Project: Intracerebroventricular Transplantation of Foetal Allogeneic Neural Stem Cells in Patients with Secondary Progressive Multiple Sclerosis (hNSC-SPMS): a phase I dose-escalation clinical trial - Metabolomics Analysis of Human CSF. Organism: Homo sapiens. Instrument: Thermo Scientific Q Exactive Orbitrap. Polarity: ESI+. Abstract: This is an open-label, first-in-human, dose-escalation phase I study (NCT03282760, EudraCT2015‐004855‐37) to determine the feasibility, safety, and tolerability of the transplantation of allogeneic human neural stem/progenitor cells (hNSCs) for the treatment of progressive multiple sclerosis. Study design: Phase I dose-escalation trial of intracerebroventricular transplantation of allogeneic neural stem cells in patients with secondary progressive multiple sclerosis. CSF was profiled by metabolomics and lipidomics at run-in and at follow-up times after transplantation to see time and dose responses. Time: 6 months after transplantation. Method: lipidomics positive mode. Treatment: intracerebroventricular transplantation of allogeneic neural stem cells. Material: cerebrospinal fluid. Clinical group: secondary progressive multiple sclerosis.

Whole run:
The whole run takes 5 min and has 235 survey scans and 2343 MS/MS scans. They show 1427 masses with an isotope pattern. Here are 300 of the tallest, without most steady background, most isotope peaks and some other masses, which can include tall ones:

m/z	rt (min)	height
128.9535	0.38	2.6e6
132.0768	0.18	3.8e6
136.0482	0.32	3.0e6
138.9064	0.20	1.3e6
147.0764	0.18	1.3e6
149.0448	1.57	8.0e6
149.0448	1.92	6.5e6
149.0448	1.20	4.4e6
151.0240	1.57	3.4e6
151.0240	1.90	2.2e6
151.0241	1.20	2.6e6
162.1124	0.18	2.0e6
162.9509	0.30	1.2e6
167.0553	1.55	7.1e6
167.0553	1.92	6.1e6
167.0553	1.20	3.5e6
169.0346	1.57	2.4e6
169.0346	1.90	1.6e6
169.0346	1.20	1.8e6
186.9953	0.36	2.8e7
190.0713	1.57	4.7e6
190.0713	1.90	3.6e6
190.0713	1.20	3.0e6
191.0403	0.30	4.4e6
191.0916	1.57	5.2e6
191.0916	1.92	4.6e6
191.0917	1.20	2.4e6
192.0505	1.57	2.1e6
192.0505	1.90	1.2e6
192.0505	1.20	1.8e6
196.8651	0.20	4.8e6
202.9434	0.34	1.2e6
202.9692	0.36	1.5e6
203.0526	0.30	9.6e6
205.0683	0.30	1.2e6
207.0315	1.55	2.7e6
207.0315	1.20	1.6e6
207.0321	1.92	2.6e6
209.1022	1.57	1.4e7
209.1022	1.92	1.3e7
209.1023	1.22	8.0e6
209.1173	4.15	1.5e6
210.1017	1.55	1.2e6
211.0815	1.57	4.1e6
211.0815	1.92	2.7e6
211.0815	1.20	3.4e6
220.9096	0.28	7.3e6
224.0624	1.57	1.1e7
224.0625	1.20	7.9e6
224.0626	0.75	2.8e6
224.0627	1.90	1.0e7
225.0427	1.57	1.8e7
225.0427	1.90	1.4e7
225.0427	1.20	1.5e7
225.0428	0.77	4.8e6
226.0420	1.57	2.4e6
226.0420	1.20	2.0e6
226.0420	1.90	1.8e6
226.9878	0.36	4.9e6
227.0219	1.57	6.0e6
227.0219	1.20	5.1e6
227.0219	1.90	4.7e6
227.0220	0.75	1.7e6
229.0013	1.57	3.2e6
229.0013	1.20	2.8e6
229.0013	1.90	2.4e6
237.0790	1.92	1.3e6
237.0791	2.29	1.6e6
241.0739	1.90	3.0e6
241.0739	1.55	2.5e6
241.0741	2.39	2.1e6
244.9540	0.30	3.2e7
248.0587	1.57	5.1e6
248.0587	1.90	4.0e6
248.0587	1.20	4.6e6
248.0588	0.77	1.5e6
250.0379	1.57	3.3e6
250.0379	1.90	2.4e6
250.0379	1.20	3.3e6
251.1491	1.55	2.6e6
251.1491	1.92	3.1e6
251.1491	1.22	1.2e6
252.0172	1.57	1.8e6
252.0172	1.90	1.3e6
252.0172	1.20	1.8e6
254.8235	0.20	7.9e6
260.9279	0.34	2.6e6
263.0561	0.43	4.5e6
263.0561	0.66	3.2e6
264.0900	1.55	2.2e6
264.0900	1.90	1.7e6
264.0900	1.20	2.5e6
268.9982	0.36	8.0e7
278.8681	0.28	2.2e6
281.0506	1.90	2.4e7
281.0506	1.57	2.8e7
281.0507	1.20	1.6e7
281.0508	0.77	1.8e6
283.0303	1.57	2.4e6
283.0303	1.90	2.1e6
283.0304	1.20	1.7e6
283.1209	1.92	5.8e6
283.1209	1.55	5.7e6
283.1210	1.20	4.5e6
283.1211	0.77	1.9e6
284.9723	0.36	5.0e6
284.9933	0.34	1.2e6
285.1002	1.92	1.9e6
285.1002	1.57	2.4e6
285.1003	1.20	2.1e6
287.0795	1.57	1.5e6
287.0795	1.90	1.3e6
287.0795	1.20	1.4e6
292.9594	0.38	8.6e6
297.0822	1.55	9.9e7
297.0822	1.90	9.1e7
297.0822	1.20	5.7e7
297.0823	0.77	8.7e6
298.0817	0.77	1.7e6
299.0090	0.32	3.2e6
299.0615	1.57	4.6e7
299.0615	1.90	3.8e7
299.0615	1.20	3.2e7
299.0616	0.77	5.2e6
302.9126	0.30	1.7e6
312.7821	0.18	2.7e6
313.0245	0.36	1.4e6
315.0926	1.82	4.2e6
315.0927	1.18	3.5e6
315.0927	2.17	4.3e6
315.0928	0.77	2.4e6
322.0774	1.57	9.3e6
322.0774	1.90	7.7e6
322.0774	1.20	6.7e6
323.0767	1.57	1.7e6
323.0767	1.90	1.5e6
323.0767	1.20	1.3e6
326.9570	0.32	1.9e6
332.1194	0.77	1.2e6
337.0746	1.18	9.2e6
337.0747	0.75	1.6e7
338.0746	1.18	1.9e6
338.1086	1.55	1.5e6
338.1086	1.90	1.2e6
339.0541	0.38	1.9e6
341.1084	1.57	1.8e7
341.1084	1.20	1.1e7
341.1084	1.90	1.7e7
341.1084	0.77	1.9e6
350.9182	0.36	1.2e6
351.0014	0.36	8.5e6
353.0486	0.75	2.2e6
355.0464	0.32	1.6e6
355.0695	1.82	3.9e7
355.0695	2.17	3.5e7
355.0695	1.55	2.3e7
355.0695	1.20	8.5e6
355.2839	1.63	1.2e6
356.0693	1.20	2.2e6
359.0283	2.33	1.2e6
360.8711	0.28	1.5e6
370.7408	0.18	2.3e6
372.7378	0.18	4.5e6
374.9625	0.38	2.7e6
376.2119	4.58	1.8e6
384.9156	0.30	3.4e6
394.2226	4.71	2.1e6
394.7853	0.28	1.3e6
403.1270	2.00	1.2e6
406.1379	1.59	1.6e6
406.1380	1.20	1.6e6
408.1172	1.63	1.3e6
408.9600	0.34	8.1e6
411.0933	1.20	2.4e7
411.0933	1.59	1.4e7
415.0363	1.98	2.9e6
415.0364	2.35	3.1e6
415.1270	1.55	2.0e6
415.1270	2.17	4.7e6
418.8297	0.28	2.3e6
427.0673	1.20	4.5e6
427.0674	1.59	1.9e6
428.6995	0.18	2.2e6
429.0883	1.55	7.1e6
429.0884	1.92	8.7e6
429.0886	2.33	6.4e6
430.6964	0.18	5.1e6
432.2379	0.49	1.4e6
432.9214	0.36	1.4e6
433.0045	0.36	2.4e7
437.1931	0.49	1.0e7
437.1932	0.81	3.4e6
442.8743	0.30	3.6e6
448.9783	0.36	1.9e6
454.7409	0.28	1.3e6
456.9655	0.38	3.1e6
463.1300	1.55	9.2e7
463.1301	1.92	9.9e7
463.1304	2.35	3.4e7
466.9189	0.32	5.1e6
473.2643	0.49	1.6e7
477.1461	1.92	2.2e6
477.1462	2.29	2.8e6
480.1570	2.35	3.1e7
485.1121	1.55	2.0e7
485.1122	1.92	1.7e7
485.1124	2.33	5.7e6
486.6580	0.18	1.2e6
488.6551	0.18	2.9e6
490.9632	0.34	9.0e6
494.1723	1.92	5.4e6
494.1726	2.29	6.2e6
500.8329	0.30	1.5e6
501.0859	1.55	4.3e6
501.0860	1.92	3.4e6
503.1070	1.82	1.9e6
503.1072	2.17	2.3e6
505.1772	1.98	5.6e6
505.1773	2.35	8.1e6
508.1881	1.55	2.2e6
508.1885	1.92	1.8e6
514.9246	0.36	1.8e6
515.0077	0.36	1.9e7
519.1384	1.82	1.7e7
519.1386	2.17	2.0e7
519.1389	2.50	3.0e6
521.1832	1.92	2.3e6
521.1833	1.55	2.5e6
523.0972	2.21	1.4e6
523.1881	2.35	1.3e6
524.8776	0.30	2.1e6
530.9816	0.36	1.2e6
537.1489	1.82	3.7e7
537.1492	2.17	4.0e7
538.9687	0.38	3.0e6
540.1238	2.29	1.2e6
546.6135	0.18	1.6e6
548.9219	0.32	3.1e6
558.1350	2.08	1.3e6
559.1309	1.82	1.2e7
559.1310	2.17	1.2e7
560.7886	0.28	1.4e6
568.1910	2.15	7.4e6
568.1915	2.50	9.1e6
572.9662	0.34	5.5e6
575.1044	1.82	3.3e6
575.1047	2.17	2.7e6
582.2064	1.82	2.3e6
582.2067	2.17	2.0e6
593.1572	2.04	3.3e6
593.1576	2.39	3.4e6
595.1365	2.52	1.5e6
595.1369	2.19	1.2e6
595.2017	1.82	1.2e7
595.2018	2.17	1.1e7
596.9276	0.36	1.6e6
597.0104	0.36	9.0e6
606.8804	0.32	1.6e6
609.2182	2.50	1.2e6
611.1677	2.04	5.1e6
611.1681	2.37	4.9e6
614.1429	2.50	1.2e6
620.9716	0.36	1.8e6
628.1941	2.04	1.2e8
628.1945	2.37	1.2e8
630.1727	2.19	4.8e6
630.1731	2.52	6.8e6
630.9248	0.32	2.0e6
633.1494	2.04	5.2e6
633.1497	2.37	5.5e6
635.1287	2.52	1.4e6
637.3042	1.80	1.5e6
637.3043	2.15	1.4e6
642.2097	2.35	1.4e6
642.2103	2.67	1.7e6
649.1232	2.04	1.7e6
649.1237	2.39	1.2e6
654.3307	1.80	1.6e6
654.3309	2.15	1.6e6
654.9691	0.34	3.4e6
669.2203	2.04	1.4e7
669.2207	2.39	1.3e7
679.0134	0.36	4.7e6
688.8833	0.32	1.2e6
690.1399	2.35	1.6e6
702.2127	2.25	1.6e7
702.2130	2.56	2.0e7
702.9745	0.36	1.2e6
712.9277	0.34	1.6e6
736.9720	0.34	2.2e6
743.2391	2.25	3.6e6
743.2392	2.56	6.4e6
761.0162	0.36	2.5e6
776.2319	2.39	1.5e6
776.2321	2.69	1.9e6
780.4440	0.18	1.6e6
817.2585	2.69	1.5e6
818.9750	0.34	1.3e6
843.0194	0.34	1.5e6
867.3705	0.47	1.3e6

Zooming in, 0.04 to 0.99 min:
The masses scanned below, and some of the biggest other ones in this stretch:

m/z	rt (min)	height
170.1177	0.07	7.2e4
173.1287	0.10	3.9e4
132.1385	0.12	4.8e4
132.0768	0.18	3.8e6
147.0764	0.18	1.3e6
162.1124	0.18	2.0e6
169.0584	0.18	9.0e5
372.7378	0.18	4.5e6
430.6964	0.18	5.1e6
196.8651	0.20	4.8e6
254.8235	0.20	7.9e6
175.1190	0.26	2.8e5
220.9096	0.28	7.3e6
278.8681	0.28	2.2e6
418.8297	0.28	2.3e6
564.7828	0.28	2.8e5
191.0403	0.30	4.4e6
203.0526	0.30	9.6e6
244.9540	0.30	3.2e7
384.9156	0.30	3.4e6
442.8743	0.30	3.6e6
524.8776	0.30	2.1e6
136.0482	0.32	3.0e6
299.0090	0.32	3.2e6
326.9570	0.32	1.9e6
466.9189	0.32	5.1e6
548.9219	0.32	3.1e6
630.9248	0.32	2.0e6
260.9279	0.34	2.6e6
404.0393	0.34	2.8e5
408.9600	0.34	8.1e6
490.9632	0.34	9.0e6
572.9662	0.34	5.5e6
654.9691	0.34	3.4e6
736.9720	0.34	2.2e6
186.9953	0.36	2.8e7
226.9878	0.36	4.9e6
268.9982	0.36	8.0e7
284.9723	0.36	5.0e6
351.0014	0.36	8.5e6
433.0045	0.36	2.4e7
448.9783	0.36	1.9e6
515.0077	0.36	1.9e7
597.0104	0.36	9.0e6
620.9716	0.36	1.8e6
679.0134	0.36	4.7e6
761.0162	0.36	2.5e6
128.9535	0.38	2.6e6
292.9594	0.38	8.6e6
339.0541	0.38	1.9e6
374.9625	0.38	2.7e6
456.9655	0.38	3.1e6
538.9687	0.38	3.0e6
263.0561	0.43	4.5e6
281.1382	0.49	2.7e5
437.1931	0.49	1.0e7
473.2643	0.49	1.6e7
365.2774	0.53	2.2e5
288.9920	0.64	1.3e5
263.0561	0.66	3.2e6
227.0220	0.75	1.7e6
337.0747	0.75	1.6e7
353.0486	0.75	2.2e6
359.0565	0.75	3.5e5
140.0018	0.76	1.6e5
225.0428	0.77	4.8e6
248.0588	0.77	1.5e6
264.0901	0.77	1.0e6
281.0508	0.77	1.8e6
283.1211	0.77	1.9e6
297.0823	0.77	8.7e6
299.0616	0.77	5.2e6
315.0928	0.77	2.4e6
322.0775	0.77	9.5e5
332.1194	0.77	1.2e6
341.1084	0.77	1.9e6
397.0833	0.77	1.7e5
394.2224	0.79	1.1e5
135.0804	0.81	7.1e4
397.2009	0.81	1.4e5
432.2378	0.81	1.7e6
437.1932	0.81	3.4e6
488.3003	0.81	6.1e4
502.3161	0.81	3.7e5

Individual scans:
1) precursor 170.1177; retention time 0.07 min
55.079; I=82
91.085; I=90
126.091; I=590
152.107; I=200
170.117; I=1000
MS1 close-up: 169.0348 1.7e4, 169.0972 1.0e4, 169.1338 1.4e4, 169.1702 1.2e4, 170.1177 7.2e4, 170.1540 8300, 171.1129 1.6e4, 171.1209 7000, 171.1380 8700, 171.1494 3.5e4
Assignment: The ion is C9H16NO2+. Estimated probability 0.98.

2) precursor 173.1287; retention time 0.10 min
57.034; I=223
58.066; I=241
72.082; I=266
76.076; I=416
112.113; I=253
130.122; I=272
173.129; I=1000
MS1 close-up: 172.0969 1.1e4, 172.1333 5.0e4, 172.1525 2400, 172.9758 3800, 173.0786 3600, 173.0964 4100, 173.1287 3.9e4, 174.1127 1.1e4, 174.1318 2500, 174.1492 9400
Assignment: The ion is C8H17N2O2+. Estimated probability 0.99.

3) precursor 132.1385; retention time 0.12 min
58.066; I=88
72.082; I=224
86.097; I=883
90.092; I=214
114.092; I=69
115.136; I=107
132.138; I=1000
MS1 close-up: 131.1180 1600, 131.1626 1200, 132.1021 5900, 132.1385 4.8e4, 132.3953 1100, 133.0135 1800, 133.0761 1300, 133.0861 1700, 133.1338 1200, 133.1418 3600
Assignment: The ion is C7H18NO+. Estimated probability 1.00. Class: Organonitrogen compounds.

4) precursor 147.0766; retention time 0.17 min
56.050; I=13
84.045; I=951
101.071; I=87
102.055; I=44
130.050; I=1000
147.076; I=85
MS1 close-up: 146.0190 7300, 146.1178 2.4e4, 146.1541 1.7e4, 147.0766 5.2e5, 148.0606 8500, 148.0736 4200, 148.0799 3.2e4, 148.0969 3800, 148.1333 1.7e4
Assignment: [M+H]+ of C5H10N2O3: Glutamine, NC(=O)CCC(N)C(=O)O. Estimated probability 0.91. Class: Carboxylic acids and derivatives.
Structure candidates for C5H10N2O3 [M+H]+, most likely first: Glutamine, NC(=O)CCC(N)C(=O)O 91% | something else 9%

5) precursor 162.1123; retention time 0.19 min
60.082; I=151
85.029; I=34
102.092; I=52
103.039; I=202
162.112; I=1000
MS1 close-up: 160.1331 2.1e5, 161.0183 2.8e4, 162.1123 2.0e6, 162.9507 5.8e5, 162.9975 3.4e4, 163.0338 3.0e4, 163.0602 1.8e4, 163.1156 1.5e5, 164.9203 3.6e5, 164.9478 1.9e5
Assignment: The ion is C7H16NO3+. Estimated probability 1.00.

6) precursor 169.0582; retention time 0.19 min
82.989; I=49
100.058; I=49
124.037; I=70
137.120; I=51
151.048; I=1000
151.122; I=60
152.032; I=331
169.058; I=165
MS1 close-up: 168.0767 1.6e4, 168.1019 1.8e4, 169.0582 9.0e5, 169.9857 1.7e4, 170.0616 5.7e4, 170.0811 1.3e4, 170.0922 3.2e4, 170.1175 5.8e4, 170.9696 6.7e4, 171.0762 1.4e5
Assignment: Elutes with scan 4, and the two masses fit one molecule, C5H10N2O3, as [M+H]+ there and [M+Na]+ here. Assigned product ions: 152.032 C5H7NNaO3+, 151.048 C5H8N2NaO2+, 124.037 C4H7NNaO2+. [M+Na]+ of C5H10N2O3: Glutamine, NC(=O)CCC(N)C(=O)O. Estimated probability 0.93. Class: Carboxylic acids and derivatives.
Structure candidates for C5H10N2O3 [M+Na]+, most likely first: Glutamine, NC(=O)CCC(N)C(=O)O 93% | something else 7%

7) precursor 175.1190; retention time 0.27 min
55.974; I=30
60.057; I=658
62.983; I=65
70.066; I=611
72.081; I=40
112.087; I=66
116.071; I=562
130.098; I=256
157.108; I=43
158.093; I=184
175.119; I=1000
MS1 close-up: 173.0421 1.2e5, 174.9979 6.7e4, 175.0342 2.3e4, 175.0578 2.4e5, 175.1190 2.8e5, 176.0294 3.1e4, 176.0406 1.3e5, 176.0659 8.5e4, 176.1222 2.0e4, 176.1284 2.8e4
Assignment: Arginine, C6H14N4O2, [M+H]+, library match (level 2). SMILES N=C(N)NCCCC(N)C(=O)O. Belongs to Carboxylic acids and derivatives.

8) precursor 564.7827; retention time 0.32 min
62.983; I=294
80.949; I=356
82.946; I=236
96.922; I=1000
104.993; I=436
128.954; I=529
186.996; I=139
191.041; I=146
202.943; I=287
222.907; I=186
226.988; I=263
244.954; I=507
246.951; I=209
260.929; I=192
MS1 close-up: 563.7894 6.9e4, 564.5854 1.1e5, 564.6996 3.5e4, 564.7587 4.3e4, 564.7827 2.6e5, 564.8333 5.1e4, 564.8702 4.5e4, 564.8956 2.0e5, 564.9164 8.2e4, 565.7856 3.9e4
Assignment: Reads as inorganic or metal-containing ion. Estimated probability 0.80. The spectrum may be mixed.

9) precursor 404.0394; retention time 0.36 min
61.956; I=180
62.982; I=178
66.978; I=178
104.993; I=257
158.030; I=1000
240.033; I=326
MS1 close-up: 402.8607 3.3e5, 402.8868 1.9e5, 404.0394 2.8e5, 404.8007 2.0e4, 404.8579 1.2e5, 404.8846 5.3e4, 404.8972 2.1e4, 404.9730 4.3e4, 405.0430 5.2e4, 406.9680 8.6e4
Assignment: Tentative formulas, best first: C13H14N3O10S+, score 0.19.

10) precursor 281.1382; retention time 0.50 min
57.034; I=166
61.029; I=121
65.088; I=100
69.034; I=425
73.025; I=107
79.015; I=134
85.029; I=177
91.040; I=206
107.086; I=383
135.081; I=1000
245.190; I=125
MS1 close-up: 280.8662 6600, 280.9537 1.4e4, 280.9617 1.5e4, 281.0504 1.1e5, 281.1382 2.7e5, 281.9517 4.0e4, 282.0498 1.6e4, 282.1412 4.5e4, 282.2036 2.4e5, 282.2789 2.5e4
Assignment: The ion is C15H21O5+. Estimated probability 1.00.
Structure candidates for C15H22O6 [M+H-H2O]+, most likely first: Cc1ccc(C2OC(CO)C(O)C(C(O)CO)O2)cc1C 27% | Cc1ccc(C2OCC(O)C(C(O)C(O)CO)O2)cc1C 9% | Cc1ccc(C2OCC(O)C(C(O)C(O)CO)O2)c(C)c1 7% | something else 57%

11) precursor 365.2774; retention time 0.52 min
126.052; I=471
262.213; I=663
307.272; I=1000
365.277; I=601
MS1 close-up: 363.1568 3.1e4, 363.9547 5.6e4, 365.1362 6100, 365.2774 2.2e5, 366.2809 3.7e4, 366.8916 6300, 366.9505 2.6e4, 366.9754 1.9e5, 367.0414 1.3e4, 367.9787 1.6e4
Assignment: Tentatively Lauramidopropyl betaine, CCCCCCCCCCCC(=O)NCCC[N+](C)(C)CC(=O)[O-] or a related isomer (C19H38N2O3, [M+Na]+). The call may need more than this one scan. Estimated probability 0.59.

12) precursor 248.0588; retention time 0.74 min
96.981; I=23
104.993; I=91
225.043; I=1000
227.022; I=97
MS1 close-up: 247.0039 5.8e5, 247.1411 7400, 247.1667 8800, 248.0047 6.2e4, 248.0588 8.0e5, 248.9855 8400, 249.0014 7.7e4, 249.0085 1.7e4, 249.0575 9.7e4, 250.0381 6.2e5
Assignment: Reads as siloxane background ion. Estimated probability 0.95.

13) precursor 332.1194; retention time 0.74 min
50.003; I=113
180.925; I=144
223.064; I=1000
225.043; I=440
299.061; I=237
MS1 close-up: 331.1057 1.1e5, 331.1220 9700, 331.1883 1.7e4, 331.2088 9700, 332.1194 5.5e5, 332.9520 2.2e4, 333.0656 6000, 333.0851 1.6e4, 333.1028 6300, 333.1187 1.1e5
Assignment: Reads as siloxane background ion. Estimated probability 0.95.

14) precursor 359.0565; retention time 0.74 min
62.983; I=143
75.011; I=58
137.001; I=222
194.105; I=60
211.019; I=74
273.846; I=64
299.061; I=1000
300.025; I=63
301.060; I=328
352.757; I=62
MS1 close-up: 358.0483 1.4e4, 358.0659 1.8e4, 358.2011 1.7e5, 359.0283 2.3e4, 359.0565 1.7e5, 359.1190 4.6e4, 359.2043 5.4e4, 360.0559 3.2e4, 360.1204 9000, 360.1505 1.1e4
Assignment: Reads as siloxane background ion. Estimated probability 0.95.

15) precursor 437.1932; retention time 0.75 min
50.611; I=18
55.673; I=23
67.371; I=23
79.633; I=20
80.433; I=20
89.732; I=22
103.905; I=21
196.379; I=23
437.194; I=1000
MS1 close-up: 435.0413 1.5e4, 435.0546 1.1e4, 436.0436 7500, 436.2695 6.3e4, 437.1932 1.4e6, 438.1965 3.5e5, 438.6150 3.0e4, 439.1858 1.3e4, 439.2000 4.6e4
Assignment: Best ion formula, uncertain: C24H30NaO6+. This scan alone may not settle the call.

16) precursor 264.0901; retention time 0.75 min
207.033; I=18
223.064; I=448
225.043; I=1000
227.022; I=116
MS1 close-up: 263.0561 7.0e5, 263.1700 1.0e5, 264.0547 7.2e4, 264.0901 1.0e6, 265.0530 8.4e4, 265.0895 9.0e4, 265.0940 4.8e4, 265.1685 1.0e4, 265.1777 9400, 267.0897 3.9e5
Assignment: Reads as siloxane background ion. Estimated probability 0.95.

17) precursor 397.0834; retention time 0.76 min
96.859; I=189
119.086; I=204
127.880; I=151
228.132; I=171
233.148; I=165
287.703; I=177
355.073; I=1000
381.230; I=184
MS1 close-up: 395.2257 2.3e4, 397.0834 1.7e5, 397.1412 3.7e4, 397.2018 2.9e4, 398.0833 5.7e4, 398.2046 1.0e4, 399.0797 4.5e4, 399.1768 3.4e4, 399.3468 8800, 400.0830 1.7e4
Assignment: Reads as siloxane background ion. This scan alone may not settle the call. Estimated probability 0.93.

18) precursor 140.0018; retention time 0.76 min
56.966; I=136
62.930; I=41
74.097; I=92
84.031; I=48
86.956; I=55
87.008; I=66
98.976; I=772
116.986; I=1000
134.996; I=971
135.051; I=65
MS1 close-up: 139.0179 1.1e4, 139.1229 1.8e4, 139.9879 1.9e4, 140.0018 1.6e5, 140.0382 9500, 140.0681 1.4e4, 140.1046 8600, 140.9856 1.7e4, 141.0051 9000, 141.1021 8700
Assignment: Reads as inorganic or metal-containing ion. Estimated probability 0.80.

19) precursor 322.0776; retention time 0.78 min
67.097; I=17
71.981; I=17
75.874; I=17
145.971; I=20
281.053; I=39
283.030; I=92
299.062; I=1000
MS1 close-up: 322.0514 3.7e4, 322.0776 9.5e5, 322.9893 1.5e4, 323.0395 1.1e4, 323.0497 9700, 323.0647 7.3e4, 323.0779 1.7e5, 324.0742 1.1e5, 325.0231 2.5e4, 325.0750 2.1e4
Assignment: Reads as siloxane background ion. Estimated probability 0.95.

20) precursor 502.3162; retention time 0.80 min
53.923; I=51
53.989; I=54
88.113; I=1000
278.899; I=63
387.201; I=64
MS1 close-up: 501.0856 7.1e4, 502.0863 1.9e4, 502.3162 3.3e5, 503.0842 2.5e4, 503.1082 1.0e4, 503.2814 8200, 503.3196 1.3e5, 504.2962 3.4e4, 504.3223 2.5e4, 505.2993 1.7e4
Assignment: Tentative formulas, best first: C29H44NO6+, score 0.37.

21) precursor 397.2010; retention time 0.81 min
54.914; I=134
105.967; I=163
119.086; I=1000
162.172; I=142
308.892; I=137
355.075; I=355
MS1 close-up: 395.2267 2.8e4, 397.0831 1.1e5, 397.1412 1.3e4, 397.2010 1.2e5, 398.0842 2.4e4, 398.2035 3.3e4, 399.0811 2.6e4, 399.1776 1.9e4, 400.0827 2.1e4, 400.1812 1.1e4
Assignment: Best ion formula, uncertain: C24H29O5+. Estimated probability 0.51. The spectrum may be mixed.

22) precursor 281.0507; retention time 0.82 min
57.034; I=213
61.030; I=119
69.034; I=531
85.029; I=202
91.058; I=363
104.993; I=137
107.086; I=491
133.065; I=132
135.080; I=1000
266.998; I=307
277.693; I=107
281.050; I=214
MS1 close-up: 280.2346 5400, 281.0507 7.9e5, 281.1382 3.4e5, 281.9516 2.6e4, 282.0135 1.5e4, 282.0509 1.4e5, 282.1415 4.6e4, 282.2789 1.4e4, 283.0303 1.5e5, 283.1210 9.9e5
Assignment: Reads as siloxane background ion. This scan alone may not settle the call. Estimated probability 0.93.

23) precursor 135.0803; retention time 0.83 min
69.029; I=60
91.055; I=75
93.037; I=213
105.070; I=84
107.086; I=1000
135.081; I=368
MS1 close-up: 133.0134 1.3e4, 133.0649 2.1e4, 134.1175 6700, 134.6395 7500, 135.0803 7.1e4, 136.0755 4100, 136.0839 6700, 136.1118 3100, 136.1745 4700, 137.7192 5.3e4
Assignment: The ion is C9H11O+. Estimated probability 1.00. Class: Benzene and substituted derivatives. May be an in-source fragment.

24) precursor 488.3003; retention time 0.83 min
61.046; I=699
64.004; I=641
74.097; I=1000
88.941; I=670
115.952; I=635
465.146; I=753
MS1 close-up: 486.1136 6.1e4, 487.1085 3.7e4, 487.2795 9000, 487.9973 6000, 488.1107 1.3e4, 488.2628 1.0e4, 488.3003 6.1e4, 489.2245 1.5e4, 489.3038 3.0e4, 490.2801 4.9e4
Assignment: Best ion formula, uncertain: C28H42NO6+. Much of the strong signal is not assigned to this ion.

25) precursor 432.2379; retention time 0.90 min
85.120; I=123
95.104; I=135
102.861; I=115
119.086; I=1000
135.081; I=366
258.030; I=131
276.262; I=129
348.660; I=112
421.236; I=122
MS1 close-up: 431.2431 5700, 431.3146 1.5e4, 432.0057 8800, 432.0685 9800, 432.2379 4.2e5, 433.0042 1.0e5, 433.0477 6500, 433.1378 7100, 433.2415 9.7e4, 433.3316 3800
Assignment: Best ion formula, uncertain: C24H34NO6+. Estimated probability 0.52.

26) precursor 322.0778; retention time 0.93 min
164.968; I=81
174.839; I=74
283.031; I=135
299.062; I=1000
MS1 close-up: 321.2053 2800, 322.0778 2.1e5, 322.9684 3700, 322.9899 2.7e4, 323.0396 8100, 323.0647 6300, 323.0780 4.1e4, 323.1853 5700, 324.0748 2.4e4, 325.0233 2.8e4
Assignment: Reads as siloxane background ion. Estimated probability 0.95.

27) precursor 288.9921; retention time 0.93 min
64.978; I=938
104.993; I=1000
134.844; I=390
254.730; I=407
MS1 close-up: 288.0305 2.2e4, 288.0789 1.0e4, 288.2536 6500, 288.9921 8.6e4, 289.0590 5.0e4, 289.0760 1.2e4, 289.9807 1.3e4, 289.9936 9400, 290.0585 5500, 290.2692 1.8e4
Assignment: Reads as inorganic or metal-containing ion. Estimated probability 0.65.

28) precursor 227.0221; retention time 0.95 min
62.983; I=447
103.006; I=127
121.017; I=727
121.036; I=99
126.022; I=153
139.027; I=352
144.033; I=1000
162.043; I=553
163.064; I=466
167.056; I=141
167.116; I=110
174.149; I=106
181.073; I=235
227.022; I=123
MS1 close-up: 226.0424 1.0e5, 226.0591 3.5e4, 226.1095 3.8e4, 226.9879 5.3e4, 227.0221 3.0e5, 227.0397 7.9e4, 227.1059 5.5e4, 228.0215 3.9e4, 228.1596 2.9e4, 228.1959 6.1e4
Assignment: Tentative formulas, best first: C9H8ClN2O3+, score 0.48.

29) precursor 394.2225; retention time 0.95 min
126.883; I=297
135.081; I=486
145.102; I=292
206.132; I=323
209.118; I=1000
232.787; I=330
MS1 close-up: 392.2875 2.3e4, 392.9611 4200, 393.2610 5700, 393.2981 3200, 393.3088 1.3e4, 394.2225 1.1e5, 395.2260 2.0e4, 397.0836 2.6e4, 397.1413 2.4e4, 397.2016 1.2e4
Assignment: Assigned ions: 209.118 C12H17O3+, 145.102 C11H13+, 135.081 C9H11O+. Likely Bisphenol A bis(2,3-dihydroxypropyl) ether, CC(C)(c1ccc(OCC(O)CO)cc1)c1ccc(OCC(O)CO)cc1 (C21H28O6, [M+NH4]+). Estimated probability 0.85.
Structure candidates for C21H28O6 [M+NH4]+, most likely first: Bisphenol A bis(2,3-dihydroxypropyl) ether, CC(C)(c1ccc(OCC(O)CO)cc1)c1ccc(OCC(O)CO)cc1 85% | something else 15%

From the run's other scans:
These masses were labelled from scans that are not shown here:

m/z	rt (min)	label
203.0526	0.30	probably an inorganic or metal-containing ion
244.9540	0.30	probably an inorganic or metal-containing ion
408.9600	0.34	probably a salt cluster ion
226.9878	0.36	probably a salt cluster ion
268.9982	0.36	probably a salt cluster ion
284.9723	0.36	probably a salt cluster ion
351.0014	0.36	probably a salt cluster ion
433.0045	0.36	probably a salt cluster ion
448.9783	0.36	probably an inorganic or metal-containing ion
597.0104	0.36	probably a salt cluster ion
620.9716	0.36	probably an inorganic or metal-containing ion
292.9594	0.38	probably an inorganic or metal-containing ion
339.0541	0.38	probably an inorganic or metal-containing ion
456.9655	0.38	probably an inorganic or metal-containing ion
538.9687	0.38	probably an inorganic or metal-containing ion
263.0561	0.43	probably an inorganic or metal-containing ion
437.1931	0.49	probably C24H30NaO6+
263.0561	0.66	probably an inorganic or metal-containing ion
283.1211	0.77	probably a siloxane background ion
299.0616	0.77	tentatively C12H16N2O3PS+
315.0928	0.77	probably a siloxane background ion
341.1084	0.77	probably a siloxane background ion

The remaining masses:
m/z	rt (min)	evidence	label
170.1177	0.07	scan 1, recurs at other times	C9H16NO2+ (perhaps background, or a peak's tail)
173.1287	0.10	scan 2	C8H17N2O2+
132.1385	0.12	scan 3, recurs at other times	C7H18NO+ (perhaps background, or a peak's tail)
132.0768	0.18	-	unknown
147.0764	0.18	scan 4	Glutamine, C5H10N2O3 [M+H]+
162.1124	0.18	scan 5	C7H16NO3+
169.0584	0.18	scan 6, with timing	probably [M+Na]+ of the molecule that gives 147.0764 (Glutamine)
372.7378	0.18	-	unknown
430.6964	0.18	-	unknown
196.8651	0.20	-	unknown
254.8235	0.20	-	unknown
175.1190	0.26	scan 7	putatively Arginine, C6H14N4O2 [M+H]+
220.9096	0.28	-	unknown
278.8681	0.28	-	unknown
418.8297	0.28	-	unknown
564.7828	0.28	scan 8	probably an inorganic or metal-containing ion
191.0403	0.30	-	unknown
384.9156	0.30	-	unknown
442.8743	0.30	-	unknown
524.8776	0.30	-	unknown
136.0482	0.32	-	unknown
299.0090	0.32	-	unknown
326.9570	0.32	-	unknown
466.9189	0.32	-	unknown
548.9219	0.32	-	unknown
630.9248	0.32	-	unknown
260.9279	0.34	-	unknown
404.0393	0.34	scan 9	unknown
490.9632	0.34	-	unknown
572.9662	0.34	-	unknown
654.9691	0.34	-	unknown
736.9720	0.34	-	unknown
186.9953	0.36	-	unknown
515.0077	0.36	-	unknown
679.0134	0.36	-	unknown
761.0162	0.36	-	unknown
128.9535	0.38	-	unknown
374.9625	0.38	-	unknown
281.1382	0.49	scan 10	C15H21O5+
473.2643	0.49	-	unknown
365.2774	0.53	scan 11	tentatively Lauramidopropyl betaine or an isomer, C19H38N2O3 [M+Na]+, usually a lab contaminant
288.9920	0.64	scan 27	probably an inorganic or metal-containing ion
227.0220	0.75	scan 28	unknown
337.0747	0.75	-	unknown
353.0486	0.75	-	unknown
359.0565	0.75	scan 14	probably a siloxane background ion
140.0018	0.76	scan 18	probably an inorganic or metal-containing ion
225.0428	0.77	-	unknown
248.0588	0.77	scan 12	probably a siloxane background ion
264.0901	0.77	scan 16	probably a siloxane background ion
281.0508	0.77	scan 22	probably a siloxane background ion
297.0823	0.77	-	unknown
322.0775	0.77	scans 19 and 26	probably a siloxane background ion
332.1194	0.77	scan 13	probably a siloxane background ion
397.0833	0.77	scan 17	probably a siloxane background ion
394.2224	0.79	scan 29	likely Bisphenol A bis(2,3-dihydroxypropyl) ether, C21H28O6 [M+NH4]+, usually a lab contaminant
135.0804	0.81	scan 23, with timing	C9H11O+, probably an in-source fragment of the molecule that gives 432.2378 (tentatively C24H34NO6+)
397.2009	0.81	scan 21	tentatively C24H29O5+ (the spectrum may be mixed)
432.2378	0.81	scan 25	tentatively C24H34NO6+
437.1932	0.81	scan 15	tentatively C24H30NaO6+
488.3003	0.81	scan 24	tentatively C28H42NO6+ (the spectrum may be mixed)
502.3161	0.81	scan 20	unknown

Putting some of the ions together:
- At 0.18 min, 2 masses probably come from one molecule, Glutamine (C5H10N2O3): 147.0764 [M+H]+ and 169.0584 [M+Na]+.